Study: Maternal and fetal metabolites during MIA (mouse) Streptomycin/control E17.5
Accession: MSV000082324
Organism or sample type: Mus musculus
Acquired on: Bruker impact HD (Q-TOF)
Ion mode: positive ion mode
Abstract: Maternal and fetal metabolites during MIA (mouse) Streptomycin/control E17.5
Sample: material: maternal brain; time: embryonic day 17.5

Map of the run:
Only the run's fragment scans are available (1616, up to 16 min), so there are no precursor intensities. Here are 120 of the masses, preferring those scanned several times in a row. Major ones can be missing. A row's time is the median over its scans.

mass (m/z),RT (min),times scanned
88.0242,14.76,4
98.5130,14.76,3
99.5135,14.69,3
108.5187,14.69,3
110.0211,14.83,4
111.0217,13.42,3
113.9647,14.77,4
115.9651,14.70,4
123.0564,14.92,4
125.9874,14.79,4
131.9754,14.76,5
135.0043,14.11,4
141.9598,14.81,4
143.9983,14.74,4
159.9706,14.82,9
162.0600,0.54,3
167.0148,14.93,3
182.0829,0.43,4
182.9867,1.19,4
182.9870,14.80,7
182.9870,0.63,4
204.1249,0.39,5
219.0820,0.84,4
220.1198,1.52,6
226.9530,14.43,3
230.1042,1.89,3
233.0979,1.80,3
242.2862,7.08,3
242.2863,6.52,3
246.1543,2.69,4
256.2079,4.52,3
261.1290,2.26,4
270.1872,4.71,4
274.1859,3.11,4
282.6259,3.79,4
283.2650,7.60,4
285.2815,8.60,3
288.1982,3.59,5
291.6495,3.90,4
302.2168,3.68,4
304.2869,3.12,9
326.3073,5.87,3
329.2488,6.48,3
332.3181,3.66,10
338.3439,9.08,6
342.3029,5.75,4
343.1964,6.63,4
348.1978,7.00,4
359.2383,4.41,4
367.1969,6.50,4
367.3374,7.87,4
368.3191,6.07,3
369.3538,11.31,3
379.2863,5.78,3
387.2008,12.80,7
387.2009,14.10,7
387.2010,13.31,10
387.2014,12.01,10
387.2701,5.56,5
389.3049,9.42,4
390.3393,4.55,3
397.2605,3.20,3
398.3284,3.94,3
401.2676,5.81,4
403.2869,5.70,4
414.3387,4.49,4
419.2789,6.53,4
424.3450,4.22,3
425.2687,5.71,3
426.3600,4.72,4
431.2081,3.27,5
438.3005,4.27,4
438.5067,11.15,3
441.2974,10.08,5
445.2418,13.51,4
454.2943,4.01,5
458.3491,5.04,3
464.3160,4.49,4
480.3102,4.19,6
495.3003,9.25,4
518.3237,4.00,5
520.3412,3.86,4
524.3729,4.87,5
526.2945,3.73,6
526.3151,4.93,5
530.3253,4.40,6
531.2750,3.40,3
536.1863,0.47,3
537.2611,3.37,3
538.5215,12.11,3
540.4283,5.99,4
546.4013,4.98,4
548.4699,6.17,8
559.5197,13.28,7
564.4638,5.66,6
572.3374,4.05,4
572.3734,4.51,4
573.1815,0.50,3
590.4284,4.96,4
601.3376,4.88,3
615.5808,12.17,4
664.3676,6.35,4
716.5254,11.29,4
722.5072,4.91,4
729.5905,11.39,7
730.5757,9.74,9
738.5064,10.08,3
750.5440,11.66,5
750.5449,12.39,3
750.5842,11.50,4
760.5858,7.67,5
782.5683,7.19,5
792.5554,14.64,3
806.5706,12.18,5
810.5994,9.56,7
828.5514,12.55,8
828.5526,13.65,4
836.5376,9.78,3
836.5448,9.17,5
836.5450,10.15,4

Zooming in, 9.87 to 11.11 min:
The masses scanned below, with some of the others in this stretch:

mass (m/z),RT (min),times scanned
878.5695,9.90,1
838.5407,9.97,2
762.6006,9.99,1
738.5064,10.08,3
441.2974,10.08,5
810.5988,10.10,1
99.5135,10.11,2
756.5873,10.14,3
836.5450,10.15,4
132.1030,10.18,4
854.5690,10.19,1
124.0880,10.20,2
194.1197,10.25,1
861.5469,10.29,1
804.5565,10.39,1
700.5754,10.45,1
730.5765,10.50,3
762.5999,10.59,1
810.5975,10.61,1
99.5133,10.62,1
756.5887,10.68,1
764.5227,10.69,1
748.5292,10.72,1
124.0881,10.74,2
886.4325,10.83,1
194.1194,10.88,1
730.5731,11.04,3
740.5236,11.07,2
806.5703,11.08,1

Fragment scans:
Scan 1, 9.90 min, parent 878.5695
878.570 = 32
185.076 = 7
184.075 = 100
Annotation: Fragments are those of a phosphatidylcholine. Mass fits PC 44:12, C52H80NO8P, as [M+H]+.
Peak assignments: 184.075: C5H15NO4P+; 878.570: C52H81NO8P+ precursor

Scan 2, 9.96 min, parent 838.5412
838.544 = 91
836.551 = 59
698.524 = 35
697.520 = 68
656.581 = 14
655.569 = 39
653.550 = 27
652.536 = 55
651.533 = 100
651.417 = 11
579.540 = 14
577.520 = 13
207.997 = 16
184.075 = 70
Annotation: Best ion formula, uncertain: C49H77NO8P+. (p = 0.55).
Peak assignments: 184.075: C5H15NO4P+; 579.540: C37H71O4+; 652.536: C42H70NO4+; 656.581: C46H74NO+; 838.544: C49H77NO8P+ precursor

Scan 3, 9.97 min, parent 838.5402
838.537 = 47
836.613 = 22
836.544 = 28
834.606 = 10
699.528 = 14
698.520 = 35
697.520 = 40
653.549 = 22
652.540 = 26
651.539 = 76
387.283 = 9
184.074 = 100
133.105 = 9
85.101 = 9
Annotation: Precursor ion composition C49H77NO8P+; no structure assigned.
Peak assignments: 85.101: C6H13+; 184.074: C5H15NO4P+; 651.539: C43H71O4+; 838.537: C49H77NO8P+ precursor

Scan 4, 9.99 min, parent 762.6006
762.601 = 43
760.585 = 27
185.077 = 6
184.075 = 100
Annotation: phosphatidylcholine; PC 34:0; C42H84NO8P; [M+H]+. Sum composition; the individual chains are not resolved.
Peak assignments: 184.075: C5H15NO4P+; 762.601: C42H85NO8P+ precursor

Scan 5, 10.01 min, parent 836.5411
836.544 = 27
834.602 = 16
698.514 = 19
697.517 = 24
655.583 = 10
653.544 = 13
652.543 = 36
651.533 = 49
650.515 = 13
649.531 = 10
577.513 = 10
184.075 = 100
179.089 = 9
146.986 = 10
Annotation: Best ion formula, uncertain: C46H79NO10P+. (p = 0.64).
Peak assignments: 146.986: C4H4O4P+; 179.089: C14H11+; 184.075: C5H15NO4P+; 698.514: C39H73NO7P+; 836.544: C46H79NO10P+ precursor

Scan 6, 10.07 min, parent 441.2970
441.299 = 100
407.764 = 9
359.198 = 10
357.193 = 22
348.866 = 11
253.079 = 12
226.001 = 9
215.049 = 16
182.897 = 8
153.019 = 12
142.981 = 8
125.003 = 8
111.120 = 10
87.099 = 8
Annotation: Best ion formula, uncertain: C26H42NaO4+. Another ion of the same compound would help confirm this.

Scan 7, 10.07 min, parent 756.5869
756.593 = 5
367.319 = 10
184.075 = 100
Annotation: Best ion formula, uncertain: C43H83NO7P+.
Peak assignments: 184.075: C5H15NO4P+; 756.593: C43H83NO7P+ precursor

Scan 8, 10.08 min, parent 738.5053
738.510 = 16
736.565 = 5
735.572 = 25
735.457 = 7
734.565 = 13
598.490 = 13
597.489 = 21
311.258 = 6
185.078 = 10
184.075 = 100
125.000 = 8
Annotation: The ion is C41H73NO8P+. (p = 0.99). Class: Glycerophospholipids.
Peak assignments: 125.000: C2H6O4P+; 184.075: C5H15NO4P+; 738.510: C41H73NO8P+ precursor

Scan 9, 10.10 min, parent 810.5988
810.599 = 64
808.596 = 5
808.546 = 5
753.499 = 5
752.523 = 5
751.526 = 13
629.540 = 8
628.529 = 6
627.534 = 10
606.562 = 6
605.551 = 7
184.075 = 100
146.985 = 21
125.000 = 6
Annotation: The ion is C44H86NNaO8P+. (p = 0.95).
Peak assignments: 146.985: C4H4O4P+; 751.526: C41H77NaO8P+ loss of C3H9N; 752.523: C40H76NNaO8P+ loss of C4H10

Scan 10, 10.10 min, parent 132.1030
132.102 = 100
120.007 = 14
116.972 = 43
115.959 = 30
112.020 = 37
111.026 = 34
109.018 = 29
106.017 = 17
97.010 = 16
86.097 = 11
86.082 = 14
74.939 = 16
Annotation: Best ion formula, uncertain: C6H14NO2+. Much of the strong signal is not assigned to this ion.

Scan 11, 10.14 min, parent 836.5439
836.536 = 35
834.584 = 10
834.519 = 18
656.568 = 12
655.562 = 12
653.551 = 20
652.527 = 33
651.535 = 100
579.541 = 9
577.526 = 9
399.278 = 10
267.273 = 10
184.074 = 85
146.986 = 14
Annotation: Ion C46H79NO10P+, likely [M+H]+ of C46H78NO10P; structure open. (p = 0.86). Class: Glycerophospholipids.
Peak assignments: 146.986: C4H4O4P+; 184.074: C5H15NO4P+; 267.273: C18H35O+; 399.278: C22H39O6+; 577.526: C37H69O4+; 579.541: C37H71O4+; 656.568: C42H74NO4+

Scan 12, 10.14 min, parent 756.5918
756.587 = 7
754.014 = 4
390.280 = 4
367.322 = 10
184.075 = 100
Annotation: Best ion formula, uncertain: C43H83NO7P+. (p = 0.81).
Peak assignments: 184.075: C5H15NO4P+; 367.322: C23H43O3+

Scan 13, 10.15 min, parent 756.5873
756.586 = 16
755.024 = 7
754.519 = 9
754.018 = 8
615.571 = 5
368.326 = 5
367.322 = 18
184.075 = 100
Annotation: Ion C43H83NO7P+, likely [M+H]+ of C43H82NO7P; structure open. (p = 0.79).
Peak assignments: 184.075: C5H15NO4P+; 367.322: C23H43O3+

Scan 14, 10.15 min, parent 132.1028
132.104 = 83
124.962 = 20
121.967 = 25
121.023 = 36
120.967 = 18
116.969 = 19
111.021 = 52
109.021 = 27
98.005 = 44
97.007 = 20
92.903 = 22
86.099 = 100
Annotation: The ion is C6H14NO2+. Much of the strong signal is not assigned to this ion.

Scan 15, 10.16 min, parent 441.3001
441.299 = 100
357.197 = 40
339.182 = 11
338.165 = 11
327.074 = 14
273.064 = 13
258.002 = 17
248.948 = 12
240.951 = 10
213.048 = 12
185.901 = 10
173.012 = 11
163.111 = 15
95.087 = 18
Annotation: The ion is C26H42NaO4+. Another ion of the same compound would help confirm this. Much of the strong signal is not assigned to this ion.

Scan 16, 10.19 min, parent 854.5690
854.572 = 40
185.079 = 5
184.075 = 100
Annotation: Level 3: PC 42:10 | C50H80NO8P | [M+H]+.
Peak assignments: 184.075: C5H15NO4P+; 854.572: C50H81NO8P+ precursor

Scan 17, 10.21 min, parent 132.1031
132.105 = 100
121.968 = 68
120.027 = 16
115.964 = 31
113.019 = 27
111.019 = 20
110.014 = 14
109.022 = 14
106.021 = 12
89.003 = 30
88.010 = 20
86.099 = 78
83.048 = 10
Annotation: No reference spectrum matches. Formula: undetermined. Precursor loses CH2O2 to 86.099.

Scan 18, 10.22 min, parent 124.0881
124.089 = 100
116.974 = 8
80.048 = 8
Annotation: Best ion formula, uncertain: C6H10N3+. This scan alone may not settle the call.

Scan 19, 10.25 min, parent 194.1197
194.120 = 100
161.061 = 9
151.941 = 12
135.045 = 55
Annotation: Best ion formula, uncertain: C11H16NO2+. This scan alone may not settle the call. (p = 0.86).
Peak assignments: 135.045: C8H7O2+ loss of C3H9N; 194.120: C11H16NO2+ precursor

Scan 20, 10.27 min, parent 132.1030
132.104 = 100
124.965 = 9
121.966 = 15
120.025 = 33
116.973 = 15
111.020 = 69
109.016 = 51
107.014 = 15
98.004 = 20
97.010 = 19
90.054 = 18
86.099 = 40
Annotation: Best ion formula, uncertain: C6H14NO2+. Much of the strong signal is not assigned to this ion.

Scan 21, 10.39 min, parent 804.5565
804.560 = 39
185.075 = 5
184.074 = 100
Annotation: Lipid PC 38:7 (C46H78NO8P, [M+H]+); chains and positions are not fixed. (p = 0.92).
Peak assignments: 184.074: C5H15NO4P+; 804.560: C46H79NO8P+ precursor

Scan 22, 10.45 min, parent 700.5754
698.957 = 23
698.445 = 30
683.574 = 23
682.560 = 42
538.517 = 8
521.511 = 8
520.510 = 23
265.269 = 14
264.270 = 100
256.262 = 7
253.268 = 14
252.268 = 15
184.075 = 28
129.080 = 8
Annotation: Fragments are those of a hexosylceramide. Mass fits HexCer 18:1;O2/16:0, C40H77NO8, as [M+H]+.
Peak assignments: 264.270: C18H34N+; 520.510: C34H66NO2+

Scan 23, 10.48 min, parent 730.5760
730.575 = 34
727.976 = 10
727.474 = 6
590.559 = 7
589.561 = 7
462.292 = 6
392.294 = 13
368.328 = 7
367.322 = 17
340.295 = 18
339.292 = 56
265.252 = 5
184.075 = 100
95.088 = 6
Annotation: The ion is C41H81NO7P+. This scan alone may not settle the call. (p = 0.97).
Peak assignments: 184.075: C5H15NO4P+; 339.292: C21H39O3+; 367.322: C23H43O3+; 392.294: C20H43NO4P+; 589.561: C39H73O3+; 590.559: C38H72NO3+; 730.575: C41H81NO7P+ precursor

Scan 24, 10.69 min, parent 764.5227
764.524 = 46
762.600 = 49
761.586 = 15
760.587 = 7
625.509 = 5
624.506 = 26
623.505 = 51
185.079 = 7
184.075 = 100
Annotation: The ion is C43H75NO8P+. (p = 0.99). Class: Glycerophospholipids.
Peak assignments: 184.075: C5H15NO4P+; 764.524: C43H75NO8P+ precursor

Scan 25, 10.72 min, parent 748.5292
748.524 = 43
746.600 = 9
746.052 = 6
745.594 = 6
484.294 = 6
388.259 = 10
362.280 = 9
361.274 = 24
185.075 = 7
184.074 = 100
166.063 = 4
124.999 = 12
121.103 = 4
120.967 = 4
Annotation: Best ion formula, uncertain: C43H75NO7P+. (p = 0.74). Class: Glycerophospholipids.
Peak assignments: 121.103: C9H13+; 166.063: C5H13NO3P+; 184.074: C5H15NO4P+; 361.274: C23H37O3+

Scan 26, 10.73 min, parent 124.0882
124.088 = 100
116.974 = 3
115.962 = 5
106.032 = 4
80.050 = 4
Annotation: Ion C6H10N3+, likely [M+H]+ of C6H9N3; structure open.

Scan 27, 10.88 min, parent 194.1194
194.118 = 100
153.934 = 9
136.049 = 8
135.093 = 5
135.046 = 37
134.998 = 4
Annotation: Best ion formula, uncertain: C11H16NO2+. This scan alone may not settle the call. (p = 0.86).
Peak assignments: 135.046: C8H7O2+ loss of C3H9N; 194.118: C11H16NO2+ precursor

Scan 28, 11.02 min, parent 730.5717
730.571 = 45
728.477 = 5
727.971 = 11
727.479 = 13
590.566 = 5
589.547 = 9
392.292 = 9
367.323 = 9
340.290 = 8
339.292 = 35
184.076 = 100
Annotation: Best ion formula, uncertain: C41H81NO7P+. (p = 0.58).
Peak assignments: 184.076: C5H15NO4P+; 339.292: C21H39O3+; 340.290: C20H38NO3+; 367.323: C23H43O3+; 590.566: C35H77NO3P+

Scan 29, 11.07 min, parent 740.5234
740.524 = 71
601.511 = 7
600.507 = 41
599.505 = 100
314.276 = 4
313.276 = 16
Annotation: [M+H]+ of PE 36:4, C41H74NO8P (rule-based lipid annotation).
Peak assignments: 313.276: C19H37O3+; 599.505: C39H67O4+; 740.524: C41H75NO8P+ precursor

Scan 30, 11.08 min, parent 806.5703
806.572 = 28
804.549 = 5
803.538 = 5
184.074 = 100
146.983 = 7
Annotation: Ion C46H81NO8P+, likely [M+H]+ of C46H80NO8P; structure open. (p = 0.90).
Peak assignments: 184.074: C5H15NO4P+; 806.572: C46H81NO8P+ precursor

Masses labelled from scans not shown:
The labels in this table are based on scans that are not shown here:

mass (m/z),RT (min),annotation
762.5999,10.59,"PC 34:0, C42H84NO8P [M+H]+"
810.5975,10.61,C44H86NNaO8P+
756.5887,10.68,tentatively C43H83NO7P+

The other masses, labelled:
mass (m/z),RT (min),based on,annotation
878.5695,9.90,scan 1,"PC 44:12, C52H80NO8P [M+H]+"
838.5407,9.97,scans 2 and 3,tentatively C49H77NO8P+
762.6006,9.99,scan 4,"PC 34:0, C42H84NO8P [M+H]+"
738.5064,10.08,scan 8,C41H73NO8P+
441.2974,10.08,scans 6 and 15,tentatively C26H42NaO4+
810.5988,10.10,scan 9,C44H86NNaO8P+
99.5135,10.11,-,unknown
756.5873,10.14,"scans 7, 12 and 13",probably C43H82NO7P [M+H]+
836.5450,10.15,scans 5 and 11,probably C46H78NO10P [M+H]+
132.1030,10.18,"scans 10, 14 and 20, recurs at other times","tentatively C6H14NO2+ (the spectrum may be mixed) (perhaps background, or a peak's tail)"
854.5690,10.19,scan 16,"PC 42:10, C50H80NO8P [M+H]+"
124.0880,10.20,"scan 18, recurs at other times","tentatively C6H10N3+ (perhaps background, or a peak's tail)"
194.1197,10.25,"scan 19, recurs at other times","tentatively C11H16NO2+ (perhaps background, or a peak's tail)"
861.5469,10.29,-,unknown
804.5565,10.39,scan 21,"PC 38:7, C46H78NO8P [M+H]+"
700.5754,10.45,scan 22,"HexCer 18:1;O2/16:0, C40H77NO8 [M+H]+"
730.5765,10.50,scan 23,probably C41H81NO7P+
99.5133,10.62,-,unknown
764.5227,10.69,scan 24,C43H75NO8P+
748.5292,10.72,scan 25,tentatively C43H75NO7P+
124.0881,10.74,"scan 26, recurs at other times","probably C6H9N3 [M+H]+ (perhaps background, or a peak's tail)"
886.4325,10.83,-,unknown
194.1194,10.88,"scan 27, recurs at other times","tentatively C11H16NO2+ (perhaps background, or a peak's tail)"
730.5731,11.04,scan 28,tentatively C41H81NO7P+
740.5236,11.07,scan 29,"PE 36:4, C41H74NO8P [M+H]+"
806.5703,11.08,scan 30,probably C46H80NO8P [M+H]+